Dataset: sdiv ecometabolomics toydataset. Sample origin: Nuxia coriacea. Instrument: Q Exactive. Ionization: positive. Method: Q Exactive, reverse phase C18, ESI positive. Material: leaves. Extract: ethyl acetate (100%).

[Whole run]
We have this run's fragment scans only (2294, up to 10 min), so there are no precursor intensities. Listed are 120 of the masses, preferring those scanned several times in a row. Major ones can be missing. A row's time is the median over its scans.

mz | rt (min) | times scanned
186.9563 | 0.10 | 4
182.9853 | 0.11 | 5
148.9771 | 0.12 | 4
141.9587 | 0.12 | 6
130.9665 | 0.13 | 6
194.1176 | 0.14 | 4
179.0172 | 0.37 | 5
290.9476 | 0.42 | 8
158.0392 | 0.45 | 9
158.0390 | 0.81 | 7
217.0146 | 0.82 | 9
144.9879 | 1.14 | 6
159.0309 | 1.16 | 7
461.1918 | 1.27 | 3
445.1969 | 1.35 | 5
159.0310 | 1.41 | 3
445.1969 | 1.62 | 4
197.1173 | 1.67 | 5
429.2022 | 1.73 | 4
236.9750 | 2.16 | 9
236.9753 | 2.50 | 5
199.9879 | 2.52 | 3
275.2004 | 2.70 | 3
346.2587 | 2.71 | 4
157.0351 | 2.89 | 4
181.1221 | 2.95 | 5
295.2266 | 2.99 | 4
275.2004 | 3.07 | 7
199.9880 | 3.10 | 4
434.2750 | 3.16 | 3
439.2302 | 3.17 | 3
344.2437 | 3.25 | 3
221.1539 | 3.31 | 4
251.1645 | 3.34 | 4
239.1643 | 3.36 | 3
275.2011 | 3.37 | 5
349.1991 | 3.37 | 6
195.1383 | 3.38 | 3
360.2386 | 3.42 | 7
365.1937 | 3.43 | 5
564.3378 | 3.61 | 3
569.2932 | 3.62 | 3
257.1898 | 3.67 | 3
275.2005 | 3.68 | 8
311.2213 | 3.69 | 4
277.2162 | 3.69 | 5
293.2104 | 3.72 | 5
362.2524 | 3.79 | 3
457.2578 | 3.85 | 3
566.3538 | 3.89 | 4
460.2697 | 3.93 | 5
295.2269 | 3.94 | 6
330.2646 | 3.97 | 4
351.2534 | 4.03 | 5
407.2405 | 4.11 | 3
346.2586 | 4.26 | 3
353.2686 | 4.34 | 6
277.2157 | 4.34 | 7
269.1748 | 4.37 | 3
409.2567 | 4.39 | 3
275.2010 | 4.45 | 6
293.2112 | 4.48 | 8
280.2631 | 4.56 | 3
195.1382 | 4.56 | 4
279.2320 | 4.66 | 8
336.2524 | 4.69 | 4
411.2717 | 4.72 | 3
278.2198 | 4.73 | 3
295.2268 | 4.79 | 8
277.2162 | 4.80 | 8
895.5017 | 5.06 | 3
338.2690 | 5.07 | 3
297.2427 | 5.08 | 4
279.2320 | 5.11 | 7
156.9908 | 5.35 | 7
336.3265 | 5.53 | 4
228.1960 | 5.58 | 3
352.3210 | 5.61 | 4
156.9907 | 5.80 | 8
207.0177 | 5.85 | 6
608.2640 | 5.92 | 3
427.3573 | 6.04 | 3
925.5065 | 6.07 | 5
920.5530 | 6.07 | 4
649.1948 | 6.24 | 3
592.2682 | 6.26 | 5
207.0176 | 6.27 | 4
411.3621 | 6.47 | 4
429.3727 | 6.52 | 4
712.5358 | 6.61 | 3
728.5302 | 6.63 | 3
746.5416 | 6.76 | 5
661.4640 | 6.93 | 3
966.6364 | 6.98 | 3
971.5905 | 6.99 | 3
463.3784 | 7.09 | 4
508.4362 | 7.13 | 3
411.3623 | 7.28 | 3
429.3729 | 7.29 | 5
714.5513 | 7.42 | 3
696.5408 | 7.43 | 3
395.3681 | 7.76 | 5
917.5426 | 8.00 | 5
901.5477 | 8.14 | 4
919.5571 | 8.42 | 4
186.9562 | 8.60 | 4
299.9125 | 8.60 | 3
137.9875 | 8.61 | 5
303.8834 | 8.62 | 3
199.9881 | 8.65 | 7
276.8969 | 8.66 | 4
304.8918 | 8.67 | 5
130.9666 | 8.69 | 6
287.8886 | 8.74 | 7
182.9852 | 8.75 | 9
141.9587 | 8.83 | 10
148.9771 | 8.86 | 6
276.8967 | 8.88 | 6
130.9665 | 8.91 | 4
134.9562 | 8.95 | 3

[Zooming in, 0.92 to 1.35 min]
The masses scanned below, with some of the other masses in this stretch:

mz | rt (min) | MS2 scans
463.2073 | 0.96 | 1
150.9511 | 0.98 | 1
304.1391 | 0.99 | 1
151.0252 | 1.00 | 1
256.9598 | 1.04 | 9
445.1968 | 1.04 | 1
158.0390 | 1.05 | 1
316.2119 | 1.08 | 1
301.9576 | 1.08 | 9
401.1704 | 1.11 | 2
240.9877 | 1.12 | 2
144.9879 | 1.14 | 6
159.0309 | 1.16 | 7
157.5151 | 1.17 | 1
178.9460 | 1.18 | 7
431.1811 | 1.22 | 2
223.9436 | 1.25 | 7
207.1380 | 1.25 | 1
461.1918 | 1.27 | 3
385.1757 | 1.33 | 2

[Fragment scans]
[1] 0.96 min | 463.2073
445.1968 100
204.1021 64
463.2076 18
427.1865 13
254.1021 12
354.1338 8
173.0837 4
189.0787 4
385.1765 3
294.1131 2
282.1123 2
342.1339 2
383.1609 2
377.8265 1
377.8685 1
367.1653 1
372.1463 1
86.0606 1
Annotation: Losses from the precursor: H2O to 445.1968, 2 H2O to 427.1865. Tentative formulas, best first: C23H31N2O8+ 0.73. The first would be C23H30N2O8 as [M+H]+. Under C23H31N2O8+: fragment formulas: 445.1968 C23H29N2O7+, 427.1865 C23H27N2O6+, 354.1338 C20H20NO5+, 254.1021 C12H16NO5+, 204.1021 C12H14NO2+.

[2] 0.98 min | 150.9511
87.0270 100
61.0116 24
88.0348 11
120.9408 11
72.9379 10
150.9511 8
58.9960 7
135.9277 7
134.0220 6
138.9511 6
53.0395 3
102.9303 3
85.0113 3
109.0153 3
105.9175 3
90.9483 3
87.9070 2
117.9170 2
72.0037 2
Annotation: Reads as inorganic or metal-containing ion. A better scan would help confirm this. Estimated probability 0.78.

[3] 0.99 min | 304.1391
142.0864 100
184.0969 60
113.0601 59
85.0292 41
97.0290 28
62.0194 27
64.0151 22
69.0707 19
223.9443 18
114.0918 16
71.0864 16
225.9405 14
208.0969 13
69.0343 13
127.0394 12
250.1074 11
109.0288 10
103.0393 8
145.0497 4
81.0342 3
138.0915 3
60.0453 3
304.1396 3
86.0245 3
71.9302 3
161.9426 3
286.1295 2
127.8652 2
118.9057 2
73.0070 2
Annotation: The ion is C13H22NO7+. Estimated probability 0.98.
Annotated peaks:
- 69.0343 C4H5O+
- 69.0707 C5H9+
- 71.0864 C5H11+
- 85.0292 C4H5O2+
- 97.0290 C5H5O2+
- 103.0393 C4H7O3+
- 109.0288 C6H5O2+
- 113.0601 C6H9O2+
- 114.0918 C6H12NO+
- 127.0394 C6H7O3+
- 142.0864 C7H12NO2+
- 184.0969 C9H14NO3+
- 208.0969 C11H14NO3+
- 250.1074 C13H16NO4+ (loss of 3 H2O)
- 304.1396 precursor

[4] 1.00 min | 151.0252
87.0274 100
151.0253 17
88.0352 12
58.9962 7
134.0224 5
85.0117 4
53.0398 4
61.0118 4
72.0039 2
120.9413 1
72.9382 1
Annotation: Ion formula probably C5H11OS2+. Estimated probability 0.57.
Annotated peaks:
- 58.9962 C2H3S+ (loss of C3H8OS)
- 87.0274 C4H7S+ (loss of CH4OS)
- 151.0253 precursor

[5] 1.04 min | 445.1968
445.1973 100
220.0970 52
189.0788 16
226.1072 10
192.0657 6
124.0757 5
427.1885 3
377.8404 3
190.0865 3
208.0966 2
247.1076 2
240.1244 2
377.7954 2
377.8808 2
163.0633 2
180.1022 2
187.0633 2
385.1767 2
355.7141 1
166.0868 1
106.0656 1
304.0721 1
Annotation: C23H29N2O7+; most likely C23H28N2O7 as [M+H]+. No structure assigned. Estimated probability 0.97. Likely class: Indoles and derivatives.
Annotated peaks:
- 124.0757 C7H10NO+
- 189.0788 C11H11NO2+•
- 190.0865 C11H12NO2+
- 192.0657 C10H10NO3+
- 208.0966 C11H14NO3+
- 220.0970 C12H14NO3+
- 226.1072 C11H16NO4+
- 240.1244 C12H18NO4+
- 247.1076 C13H15N2O3+
- 427.1885 C23H27N2O6+ (loss of H2O)
- 445.1973 precursor

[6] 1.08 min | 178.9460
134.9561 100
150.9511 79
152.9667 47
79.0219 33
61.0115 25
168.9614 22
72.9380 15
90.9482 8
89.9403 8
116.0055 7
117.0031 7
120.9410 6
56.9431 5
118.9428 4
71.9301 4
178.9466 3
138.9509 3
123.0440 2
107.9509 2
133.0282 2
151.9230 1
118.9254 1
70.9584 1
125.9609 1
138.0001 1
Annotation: Reads as inorganic or metal-containing ion. Estimated probability 0.80.

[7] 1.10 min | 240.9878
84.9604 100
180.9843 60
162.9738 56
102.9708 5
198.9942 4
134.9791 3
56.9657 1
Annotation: Reads as inorganic or metal-containing ion. Estimated probability 0.80.

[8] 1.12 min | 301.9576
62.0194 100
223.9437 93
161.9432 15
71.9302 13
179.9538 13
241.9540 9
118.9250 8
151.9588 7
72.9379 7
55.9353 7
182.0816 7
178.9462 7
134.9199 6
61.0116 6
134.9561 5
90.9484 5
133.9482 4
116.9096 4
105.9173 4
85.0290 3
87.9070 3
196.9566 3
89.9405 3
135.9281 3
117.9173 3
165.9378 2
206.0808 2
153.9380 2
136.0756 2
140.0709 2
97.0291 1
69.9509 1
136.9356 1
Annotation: Reads as inorganic or metal-containing ion. Estimated probability 0.80.

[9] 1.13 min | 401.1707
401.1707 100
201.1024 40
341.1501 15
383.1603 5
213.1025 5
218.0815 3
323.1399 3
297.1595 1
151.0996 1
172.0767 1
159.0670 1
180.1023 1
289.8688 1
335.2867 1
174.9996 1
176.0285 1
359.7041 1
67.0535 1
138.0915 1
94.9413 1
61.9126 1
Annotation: C21H25N2O6+; most likely C21H24N2O6 as [M+H]+. No structure assigned. Estimated probability 0.72.
Annotated peaks:
- 201.1024 C12H13N2O+
- 213.1025 C13H13N2O+
- 218.0815 C12H12NO3+
- 323.1399 C19H19N2O3+ (loss of C2H6O3)
- 341.1501 C19H21N2O4+ (loss of C2H4O2)
- 383.1603 C21H23N2O5+ (loss of H2O)
- 401.1707 precursor

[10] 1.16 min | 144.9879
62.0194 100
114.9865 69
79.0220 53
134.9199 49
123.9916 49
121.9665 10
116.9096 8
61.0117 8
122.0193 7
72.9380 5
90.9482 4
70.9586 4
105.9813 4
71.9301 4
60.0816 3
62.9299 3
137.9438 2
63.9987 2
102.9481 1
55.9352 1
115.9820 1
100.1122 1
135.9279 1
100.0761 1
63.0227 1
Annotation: Reads as inorganic or metal-containing ion. A better scan would help confirm this. Estimated probability 0.78.

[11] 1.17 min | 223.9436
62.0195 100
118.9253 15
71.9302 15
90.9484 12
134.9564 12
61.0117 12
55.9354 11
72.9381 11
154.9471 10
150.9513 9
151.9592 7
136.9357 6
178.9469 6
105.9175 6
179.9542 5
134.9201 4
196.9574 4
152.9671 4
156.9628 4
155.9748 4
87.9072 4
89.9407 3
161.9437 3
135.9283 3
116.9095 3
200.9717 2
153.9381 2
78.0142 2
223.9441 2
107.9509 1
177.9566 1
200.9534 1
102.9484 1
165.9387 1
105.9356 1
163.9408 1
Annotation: Reads as inorganic or metal-containing ion. Estimated probability 0.80.

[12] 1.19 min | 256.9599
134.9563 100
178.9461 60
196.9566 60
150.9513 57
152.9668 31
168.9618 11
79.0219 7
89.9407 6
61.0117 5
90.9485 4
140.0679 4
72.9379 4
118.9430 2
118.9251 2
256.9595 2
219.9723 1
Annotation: Reads as inorganic or metal-containing ion. Estimated probability 0.80.

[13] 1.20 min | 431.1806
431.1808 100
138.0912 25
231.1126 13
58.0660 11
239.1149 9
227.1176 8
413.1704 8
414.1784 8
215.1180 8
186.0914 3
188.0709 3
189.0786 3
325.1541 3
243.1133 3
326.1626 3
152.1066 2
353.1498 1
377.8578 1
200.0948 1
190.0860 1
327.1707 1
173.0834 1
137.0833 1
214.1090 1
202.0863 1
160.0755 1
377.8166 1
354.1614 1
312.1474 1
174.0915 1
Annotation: C22H27N2O7+; most likely C22H26N2O7 as [M+H]+. No structure assigned. A better scan would help confirm this. Estimated probability 0.79.
Annotated peaks:
- 58.0660 C3H8N+
- 138.0912 C8H12NO+
- 186.0914 C12H12NO+
- 188.0709 C11H10NO2+
- 189.0786 C11H11NO2+•
- 215.1180 C13H15N2O+
- 227.1176 C14H15N2O+
- 231.1126 C13H15N2O2+
- 239.1149 C9H19O7+
- 243.1133 C14H15N2O2+
- 326.1626 C16H24NO6+
- 353.1498 C20H21N2O4+ (loss of C2H6O3)
- 413.1704 C22H25N2O6+ (loss of H2O)
- 414.1784 C22H26N2O6+•
- 431.1808 precursor

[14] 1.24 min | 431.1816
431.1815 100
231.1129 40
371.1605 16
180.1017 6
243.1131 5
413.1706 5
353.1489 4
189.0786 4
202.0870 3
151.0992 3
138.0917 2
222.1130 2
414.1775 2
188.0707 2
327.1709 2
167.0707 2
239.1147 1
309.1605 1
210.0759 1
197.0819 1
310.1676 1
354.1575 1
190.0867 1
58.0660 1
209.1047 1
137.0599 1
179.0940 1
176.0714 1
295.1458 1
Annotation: C22H27N2O7+; most likely C22H26N2O7 as [M+H]+. No structure assigned. Estimated probability 0.97.
Annotated peaks:
- 138.0917 C8H12NO+
- 167.0707 C9H11O3+
- 180.1017 C10H14NO2+
- 188.0707 C11H10NO2+
- 202.0870 C12H12NO2+
- 222.1130 C12H16NO3+
- 231.1129 C13H15N2O2+
- 243.1131 C14H15N2O2+
- 327.1709 C19H23N2O3+
- 371.1605 C20H23N2O5+ (loss of C2H4O2)
- 413.1706 C22H25N2O6+ (loss of H2O)
- 431.1815 precursor

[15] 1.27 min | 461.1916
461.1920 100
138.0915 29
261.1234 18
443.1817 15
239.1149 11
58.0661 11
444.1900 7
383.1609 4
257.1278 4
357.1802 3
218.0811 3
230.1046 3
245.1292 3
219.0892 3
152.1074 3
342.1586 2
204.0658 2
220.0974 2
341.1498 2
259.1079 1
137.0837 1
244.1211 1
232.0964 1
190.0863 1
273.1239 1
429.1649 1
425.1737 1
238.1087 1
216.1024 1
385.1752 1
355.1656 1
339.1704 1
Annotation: Ion formula probably C23H29N2O8+. A better scan would help confirm this. Estimated probability 0.65.
Annotated peaks:
- 58.0661 C3H8N+
- 138.0915 C8H12NO+
- 152.1074 C9H14NO+
- 204.0658 C11H10NO3+
- 218.0811 C12H12NO3+
- 220.0974 C12H14NO3+
- 230.1046 C10H16NO5+
- 239.1149 C9H19O7+
- 245.1292 C14H17N2O2+
- 257.1278 C12H19NO5+•
- 259.1079 C14H15N2O3+
- 261.1234 C14H17N2O3+
- 341.1498 C19H21N2O4+
- 383.1609 C21H23N2O5+ (loss of C2H6O3)
- 443.1817 C23H27N2O7+ (loss of H2O)
- 444.1900 C23H28N2O7+•
- 461.1920 precursor

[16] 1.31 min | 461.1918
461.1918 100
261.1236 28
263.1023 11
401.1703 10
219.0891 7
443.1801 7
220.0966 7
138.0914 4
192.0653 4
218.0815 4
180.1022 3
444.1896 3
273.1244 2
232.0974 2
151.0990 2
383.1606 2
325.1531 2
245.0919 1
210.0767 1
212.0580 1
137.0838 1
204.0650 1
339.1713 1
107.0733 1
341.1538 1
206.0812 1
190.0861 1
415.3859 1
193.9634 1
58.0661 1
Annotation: C23H29N2O8+; most likely C23H28N2O8 as [M+H]+. No structure assigned. Estimated probability 0.94. Likely class: Indoles and derivatives.
Annotated peaks:
- 138.0914 C8H12NO+
- 180.1022 C10H14NO2+
- 192.0653 C10H10NO3+
- 210.0767 C10H12NO4+
- 218.0815 C12H12NO3+
- 219.0891 C12H13NO3+•
- 220.0966 C12H14NO3+
- 232.0974 C13H14NO3+
- 245.0919 C13H13N2O3+
- 261.1236 C14H17N2O3+
- 263.1023 C13H15N2O4+
- 273.1244 C15H17N2O3+
- 339.1713 C20H23N2O3+
- 383.1606 C21H23N2O5+ (loss of C2H6O3)
- 401.1703 C21H25N2O6+ (loss of C2H4O2)
- 444.1896 C23H28N2O7+•
- 461.1918 precursor

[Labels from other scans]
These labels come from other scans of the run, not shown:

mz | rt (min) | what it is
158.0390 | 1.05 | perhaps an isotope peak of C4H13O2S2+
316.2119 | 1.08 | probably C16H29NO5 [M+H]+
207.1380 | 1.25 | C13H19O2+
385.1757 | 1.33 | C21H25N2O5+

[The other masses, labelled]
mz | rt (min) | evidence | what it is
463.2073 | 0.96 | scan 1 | unlabelled
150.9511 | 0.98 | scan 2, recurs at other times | probably an inorganic or metal-containing ion (perhaps background, or a peak's tail)
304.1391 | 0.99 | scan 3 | C13H22NO7+
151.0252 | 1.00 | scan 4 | tentatively C5H11OS2+
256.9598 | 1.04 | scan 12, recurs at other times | probably an inorganic or metal-containing ion (perhaps background, or a peak's tail)
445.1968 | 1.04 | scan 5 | probably C23H28N2O7 [M+H]+
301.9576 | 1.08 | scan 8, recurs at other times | probably an inorganic or metal-containing ion (perhaps background, or a peak's tail)
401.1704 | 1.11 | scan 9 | probably C21H24N2O6 [M+H]+
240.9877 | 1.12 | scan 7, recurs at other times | probably an inorganic or metal-containing ion (perhaps background, or a peak's tail)
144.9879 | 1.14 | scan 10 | probably an inorganic or metal-containing ion
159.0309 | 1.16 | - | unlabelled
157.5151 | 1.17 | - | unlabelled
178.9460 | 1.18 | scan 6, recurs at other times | probably an inorganic or metal-containing ion (perhaps background, or a peak's tail)
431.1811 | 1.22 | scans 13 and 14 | probably C22H26N2O7 [M+H]+
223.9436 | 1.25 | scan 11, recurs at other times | probably an inorganic or metal-containing ion (perhaps background, or a peak's tail)
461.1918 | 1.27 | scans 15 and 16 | probably C23H28N2O8 [M+H]+